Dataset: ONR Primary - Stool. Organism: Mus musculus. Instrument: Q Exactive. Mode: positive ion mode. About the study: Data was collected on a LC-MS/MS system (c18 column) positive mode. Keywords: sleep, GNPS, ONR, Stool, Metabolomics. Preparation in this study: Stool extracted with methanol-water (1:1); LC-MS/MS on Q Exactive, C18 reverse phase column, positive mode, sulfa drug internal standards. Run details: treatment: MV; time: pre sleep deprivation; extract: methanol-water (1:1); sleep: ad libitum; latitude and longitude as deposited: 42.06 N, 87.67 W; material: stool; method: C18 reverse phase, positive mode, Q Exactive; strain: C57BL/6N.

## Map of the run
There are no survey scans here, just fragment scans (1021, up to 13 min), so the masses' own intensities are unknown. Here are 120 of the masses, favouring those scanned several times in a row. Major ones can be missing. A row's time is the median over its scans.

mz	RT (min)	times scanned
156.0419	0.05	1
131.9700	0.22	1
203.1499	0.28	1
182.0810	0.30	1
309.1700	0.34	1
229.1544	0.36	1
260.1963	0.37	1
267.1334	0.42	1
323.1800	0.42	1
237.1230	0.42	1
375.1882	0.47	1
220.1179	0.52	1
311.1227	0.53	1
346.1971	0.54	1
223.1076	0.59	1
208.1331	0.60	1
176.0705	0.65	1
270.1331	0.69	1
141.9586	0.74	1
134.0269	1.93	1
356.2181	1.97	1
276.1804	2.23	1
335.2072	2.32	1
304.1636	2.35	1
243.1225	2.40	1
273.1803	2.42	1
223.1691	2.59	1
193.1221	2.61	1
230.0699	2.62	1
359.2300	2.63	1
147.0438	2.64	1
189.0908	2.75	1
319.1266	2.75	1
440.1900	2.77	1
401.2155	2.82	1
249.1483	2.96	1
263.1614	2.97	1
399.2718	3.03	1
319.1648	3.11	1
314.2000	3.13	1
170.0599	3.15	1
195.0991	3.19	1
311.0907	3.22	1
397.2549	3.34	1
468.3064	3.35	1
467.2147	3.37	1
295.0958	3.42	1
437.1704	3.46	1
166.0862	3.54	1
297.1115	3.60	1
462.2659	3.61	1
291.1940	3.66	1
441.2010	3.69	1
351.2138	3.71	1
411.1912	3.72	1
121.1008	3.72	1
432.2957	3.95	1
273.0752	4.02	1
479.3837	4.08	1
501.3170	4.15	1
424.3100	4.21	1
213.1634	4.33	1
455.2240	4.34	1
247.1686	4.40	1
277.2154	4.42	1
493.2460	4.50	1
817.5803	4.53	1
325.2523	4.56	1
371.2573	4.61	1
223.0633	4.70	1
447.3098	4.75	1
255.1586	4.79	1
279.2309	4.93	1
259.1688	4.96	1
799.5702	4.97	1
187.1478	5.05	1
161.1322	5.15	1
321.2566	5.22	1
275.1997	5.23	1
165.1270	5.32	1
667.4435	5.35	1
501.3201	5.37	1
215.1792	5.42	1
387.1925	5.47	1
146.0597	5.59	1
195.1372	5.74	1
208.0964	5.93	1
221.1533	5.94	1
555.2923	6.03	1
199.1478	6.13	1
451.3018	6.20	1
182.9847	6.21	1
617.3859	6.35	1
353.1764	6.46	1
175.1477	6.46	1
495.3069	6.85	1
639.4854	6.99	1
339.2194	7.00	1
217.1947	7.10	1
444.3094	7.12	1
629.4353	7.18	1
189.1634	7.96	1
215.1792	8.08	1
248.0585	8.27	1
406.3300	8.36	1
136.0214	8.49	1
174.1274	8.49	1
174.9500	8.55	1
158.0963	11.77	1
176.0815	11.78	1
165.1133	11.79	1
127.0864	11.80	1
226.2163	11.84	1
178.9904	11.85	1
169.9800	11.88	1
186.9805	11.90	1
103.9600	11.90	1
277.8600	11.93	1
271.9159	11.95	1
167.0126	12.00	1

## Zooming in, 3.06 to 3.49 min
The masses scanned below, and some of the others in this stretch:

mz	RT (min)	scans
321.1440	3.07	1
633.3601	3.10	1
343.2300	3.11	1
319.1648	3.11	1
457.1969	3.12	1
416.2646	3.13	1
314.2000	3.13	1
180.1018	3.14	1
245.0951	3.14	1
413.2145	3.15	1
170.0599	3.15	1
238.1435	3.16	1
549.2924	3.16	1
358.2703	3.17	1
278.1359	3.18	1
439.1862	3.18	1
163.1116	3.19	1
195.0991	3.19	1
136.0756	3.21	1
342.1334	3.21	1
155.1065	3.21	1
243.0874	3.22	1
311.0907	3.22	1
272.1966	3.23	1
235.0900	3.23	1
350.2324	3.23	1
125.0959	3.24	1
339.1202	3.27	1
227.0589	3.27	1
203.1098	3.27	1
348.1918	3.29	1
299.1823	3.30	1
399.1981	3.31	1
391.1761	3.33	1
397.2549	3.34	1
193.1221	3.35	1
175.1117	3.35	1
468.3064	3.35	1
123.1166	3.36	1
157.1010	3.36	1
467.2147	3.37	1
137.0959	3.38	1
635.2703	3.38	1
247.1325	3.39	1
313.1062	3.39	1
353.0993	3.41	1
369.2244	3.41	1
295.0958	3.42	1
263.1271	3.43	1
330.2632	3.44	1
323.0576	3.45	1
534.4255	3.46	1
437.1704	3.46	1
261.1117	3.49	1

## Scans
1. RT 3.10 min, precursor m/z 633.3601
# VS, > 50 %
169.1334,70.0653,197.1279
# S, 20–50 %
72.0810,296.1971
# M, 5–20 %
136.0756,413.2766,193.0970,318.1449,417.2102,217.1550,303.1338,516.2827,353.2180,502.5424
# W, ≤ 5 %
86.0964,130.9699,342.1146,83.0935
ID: Ion C31H49N6O8+, likely [M+H]+ of C31H48N6O8; structure open. Class: Polypeptides.
Ranked candidates for C31H48N6O8 [M+H]+:
0.22 CC(C)C(NC(=O)C(NC(=O)C(NC(=O)C1CCCN1C(=O)C(Cc1ccc(O)cc1)NC(=O)CN)C(C)C)C(C)C)C(=O)O (in silico)
0.78 other

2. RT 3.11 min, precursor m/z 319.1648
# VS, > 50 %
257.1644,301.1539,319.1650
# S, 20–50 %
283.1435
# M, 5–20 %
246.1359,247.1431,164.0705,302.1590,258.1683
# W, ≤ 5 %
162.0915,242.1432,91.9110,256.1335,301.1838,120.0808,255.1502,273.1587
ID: Peaks explained: 301.1539 C17H21N2O3+, 283.1435 C17H19N2O2+, 257.1644 C16H21N2O+. Ion C17H23N2O4+, likely [M+H]+ of C17H22N2O4; structure open.

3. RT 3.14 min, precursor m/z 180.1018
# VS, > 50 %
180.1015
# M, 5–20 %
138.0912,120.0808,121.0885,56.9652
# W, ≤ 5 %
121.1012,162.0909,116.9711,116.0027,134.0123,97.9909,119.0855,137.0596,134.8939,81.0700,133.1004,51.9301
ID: Assigned product ions: 138.0912 C8H12NO+, 121.1012 C9H13+, 120.0808 C8H10N+. Ion formula C10H14NO2+; adduct and structure open.

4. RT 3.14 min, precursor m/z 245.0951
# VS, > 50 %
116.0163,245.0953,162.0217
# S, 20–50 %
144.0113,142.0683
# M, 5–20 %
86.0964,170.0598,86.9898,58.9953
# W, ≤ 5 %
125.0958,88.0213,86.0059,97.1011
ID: Ion C10H17N2O3S+, likely [M+H]+ of C10H16N2O3S; structure open. Class: Carboxylic acids and derivatives.

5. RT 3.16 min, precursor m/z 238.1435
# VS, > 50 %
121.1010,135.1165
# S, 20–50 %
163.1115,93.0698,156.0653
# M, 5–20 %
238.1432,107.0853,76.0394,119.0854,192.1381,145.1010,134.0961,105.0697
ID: Ion formula C13H20NO3+; adduct and structure open. Class: Carboxylic acids and derivatives.

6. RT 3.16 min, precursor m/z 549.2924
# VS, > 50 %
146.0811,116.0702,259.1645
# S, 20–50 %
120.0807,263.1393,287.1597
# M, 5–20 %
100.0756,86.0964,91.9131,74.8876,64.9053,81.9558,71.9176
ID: Fragment formulas: 287.1597 C13H23N2O5+, 263.1393 C14H19N2O3+, 259.1645 C12H23N2O4+, 146.0811 C6H12NO3+, 120.0807 C8H10N+, 116.0702 C5H10NO2+. Ion formula C27H41N4O8+; adduct and structure open. Class: Carboxylic acids and derivatives.

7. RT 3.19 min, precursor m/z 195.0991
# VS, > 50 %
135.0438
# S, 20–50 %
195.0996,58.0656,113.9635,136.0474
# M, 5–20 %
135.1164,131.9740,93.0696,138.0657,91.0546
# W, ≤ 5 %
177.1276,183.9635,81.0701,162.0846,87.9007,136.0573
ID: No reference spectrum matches. No confident formula. Small ions: 138.0657 C6H8N3O+, 58.0656 C3H8N+.

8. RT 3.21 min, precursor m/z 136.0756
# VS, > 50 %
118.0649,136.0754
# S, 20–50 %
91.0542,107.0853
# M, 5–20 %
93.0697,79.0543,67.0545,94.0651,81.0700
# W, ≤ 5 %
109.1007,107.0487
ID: Ion formula C8H10NO+; adduct and structure open.

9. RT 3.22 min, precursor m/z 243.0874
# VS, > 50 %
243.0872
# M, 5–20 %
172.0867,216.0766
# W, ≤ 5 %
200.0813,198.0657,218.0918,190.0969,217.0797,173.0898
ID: Fragment formulas: 216.0766 C11H10N3O2+, 200.0813 C11H10N3O+, 172.0867 C10H10N3+. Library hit: lumichrome; C12H10N4O2; [M+H]+; Cc1cc2nc3nc(O)nc(O)c3nc2cc1C. A positional isomer or stereoisomer could give the same spectrum. (Organoheterocyclic compounds / Pteridines and derivatives)

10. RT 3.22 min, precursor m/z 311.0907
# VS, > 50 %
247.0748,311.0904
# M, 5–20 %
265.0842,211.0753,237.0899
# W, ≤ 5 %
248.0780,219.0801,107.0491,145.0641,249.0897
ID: Assigned product ions: 247.0748 C17H11O2+, 237.0899 C16H13O2+, 219.0801 C16H11O+, 211.0753 C14H11O2+. Ion formula C18H15O5+; adduct and structure open.

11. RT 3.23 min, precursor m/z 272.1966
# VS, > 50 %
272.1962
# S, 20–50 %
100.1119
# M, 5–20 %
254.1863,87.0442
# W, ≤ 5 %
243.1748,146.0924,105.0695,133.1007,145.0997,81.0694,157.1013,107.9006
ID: Assigned ions: 254.1863 C13H24N3O2+, 146.0924 C5H12N3O2+, 133.1007 C10H13+, 105.0695 C8H9+, 100.1119 C6H14N+, 87.0442 C4H7O2+. Best ion formula, uncertain: C13H26N3O3+.

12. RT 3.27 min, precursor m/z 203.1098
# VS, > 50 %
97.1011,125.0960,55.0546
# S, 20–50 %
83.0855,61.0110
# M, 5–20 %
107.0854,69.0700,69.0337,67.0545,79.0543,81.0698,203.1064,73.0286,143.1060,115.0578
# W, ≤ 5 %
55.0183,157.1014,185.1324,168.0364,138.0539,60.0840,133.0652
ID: Fragment formulas: 125.0960 C8H13O+, 97.1011 C7H13+, 55.0546 C4H7+. Ion formula C10H19O2S+; adduct and structure open.

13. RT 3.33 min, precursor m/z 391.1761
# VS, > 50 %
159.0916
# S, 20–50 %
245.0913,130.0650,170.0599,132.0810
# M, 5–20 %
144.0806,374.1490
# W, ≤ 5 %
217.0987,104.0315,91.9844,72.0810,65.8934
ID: Fragment formulas: 245.0913 C13H13N2O3+, 170.0599 C11H8NO+, 159.0916 C10H11N2+, 144.0806 C10H10N+, 132.0810 C9H10N+, 130.0650 C9H8N+. Level 3: C22H22N4O3 | [M+H]+ | H-trp-trp-oh or isomer | NC(Cc1c[nH]c2ccccc12)C(=O)NC(Cc1c[nH]c2ccccc12)C(=O)O

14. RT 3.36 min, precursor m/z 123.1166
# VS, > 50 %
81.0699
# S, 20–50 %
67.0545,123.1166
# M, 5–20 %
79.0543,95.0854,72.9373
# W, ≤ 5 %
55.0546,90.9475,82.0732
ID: Assigned ions: 95.0854 C7H11+, 81.0699 C6H9+, 79.0543 C6H7+, 67.0545 C5H7+. Ion formula C9H15+; adduct and structure open.

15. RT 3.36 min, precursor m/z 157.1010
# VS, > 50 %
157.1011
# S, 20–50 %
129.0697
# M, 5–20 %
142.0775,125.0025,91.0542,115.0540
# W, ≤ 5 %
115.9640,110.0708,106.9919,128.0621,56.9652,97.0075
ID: Fragments: 129.0697 C10H9+, 91.0542 C7H7+. Ion formula C12H13+; adduct and structure open.

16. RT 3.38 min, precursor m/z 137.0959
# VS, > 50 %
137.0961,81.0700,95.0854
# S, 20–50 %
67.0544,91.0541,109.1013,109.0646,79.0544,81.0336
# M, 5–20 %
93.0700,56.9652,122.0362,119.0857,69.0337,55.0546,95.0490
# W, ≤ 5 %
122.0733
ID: Assigned ions: 95.0854 C7H11+, 91.0541 C7H7+, 81.0700 C6H9+, 67.0544 C5H7+. Ion formula C9H13O+; adduct and structure open.

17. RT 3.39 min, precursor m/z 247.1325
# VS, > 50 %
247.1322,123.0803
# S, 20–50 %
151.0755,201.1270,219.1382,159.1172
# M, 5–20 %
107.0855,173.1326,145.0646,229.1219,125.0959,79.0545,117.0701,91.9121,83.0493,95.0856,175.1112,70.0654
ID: Assigned product ions: 219.1382 C14H19O2+, 201.1270 C14H17O+, 151.0755 C9H11O2+, 123.0803 C8H11O+. Ion formula C15H19O3+; adduct and structure open.

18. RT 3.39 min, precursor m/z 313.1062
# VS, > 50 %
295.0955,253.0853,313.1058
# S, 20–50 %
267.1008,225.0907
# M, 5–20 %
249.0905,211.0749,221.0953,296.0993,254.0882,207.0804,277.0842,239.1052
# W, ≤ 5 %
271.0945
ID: Peaks explained: 295.0955 C18H15O4+, 267.1008 C17H15O3+, 253.0853 C16H13O3+, 225.0907 C15H13O2+. Ion C18H17O5+, likely [M+H]+ of C18H16O5; structure open.

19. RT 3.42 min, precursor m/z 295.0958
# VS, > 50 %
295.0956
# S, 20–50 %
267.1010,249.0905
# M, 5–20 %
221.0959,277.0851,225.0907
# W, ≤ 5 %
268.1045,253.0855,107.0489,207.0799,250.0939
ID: Appears at about the same time as scan 18, and the two masses fit one molecule, C18H16O5, as [M+H]+ there and [M+H-H2O]+ here. The ion is then C18H15O4+.

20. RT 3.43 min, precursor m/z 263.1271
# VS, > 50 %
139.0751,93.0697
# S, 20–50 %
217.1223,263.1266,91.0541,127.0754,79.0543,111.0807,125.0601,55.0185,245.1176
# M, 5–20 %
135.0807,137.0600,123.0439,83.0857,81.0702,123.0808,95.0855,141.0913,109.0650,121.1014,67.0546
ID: Ion formula C15H19O4+; adduct and structure open.

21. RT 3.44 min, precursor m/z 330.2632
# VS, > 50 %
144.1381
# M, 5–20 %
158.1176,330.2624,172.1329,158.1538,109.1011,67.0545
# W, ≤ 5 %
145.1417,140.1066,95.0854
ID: Ion formula C18H36NO4+; adduct and structure open.

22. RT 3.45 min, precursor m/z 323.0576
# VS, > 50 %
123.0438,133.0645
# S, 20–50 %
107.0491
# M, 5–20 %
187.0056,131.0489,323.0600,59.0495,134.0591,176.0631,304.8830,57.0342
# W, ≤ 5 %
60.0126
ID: Ion C15H15O6S+, likely [M+H]+ of C15H14O6S; structure open.
Ranked candidates for C15H14O6S [M+H]+:
0.31 O=S(=O)(O)Oc1ccc(C2COc3cc(O)ccc3C2)cc1
0.69 other

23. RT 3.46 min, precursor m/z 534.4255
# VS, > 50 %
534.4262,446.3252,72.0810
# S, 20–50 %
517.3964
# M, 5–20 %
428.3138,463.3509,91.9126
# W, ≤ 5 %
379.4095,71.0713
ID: Ion C31H56N3O4+, likely [M+H]+ of C31H55N3O4; structure open.
Ranked candidates for C31H55N3O4 [M+H]+:
0.13 CC(CCC(=O)NCCCNCCCCN)C1CCC2C3C(=O)C(O)C4CC(O)CCC4(C)C3CCC12C (in silico)
0.04 CC(CCC(=O)NCCCNCCCCN)C1CCC2C3C(O)CC4CC(O)CCC4(C)C3CC(=O)C12C (in silico)
0.83 other

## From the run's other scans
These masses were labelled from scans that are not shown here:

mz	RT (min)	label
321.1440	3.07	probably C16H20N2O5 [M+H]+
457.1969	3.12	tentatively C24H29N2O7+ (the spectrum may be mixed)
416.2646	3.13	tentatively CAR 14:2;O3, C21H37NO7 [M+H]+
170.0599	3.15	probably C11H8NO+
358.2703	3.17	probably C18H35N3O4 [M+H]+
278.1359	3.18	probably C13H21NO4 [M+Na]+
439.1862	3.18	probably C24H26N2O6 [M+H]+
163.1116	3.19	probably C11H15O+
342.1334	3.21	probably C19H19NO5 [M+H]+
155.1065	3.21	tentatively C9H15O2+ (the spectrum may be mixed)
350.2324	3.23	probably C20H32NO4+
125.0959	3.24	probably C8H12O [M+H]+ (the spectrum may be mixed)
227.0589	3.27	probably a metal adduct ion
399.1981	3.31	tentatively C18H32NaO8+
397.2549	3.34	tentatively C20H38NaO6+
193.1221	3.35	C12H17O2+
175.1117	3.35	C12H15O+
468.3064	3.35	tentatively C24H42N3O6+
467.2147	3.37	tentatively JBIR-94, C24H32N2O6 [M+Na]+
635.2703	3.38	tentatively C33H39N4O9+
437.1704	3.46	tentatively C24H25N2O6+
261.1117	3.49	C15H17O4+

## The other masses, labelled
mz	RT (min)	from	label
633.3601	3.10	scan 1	probably C31H48N6O8 [M+H]+
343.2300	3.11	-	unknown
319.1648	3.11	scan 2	probably C17H22N2O4 [M+H]+
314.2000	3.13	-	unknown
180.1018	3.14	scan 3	C10H14NO2+
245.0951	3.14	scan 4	probably C10H16N2O3S [M+H]+
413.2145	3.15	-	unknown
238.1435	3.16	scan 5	C13H20NO3+
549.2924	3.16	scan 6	C27H41N4O8+
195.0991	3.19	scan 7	unknown
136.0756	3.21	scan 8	C8H10NO+
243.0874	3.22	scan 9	putatively lumichrome, C12H10N4O2 [M+H]+
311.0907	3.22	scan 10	C18H15O5+
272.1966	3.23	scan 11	tentatively C13H26N3O3+
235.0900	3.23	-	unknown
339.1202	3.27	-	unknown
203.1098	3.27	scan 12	C10H19O2S+
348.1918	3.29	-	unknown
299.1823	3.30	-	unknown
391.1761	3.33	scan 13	tentatively H-trp-trp-oh or an isomer, C22H22N4O3 [M+H]+
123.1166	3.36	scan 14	C9H15+
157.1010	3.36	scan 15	C12H13+
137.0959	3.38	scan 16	C9H13O+
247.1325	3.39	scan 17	C15H19O3+
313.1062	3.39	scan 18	probably C18H16O5 [M+H]+
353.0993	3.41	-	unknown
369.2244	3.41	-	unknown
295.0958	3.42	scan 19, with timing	probably [M+H-H2O]+ of the molecule that gives 313.1062 (C18H16O5)
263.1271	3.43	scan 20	C15H19O4+
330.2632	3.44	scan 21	C18H36NO4+
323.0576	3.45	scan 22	probably C15H14O6S [M+H]+
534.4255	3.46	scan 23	probably C31H55N3O4 [M+H]+

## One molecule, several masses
- At 3.39 min, 2 masses probably come from one molecule, C18H16O5: 313.1062 [M+H]+ and 295.0958 [M+H-H2O]+.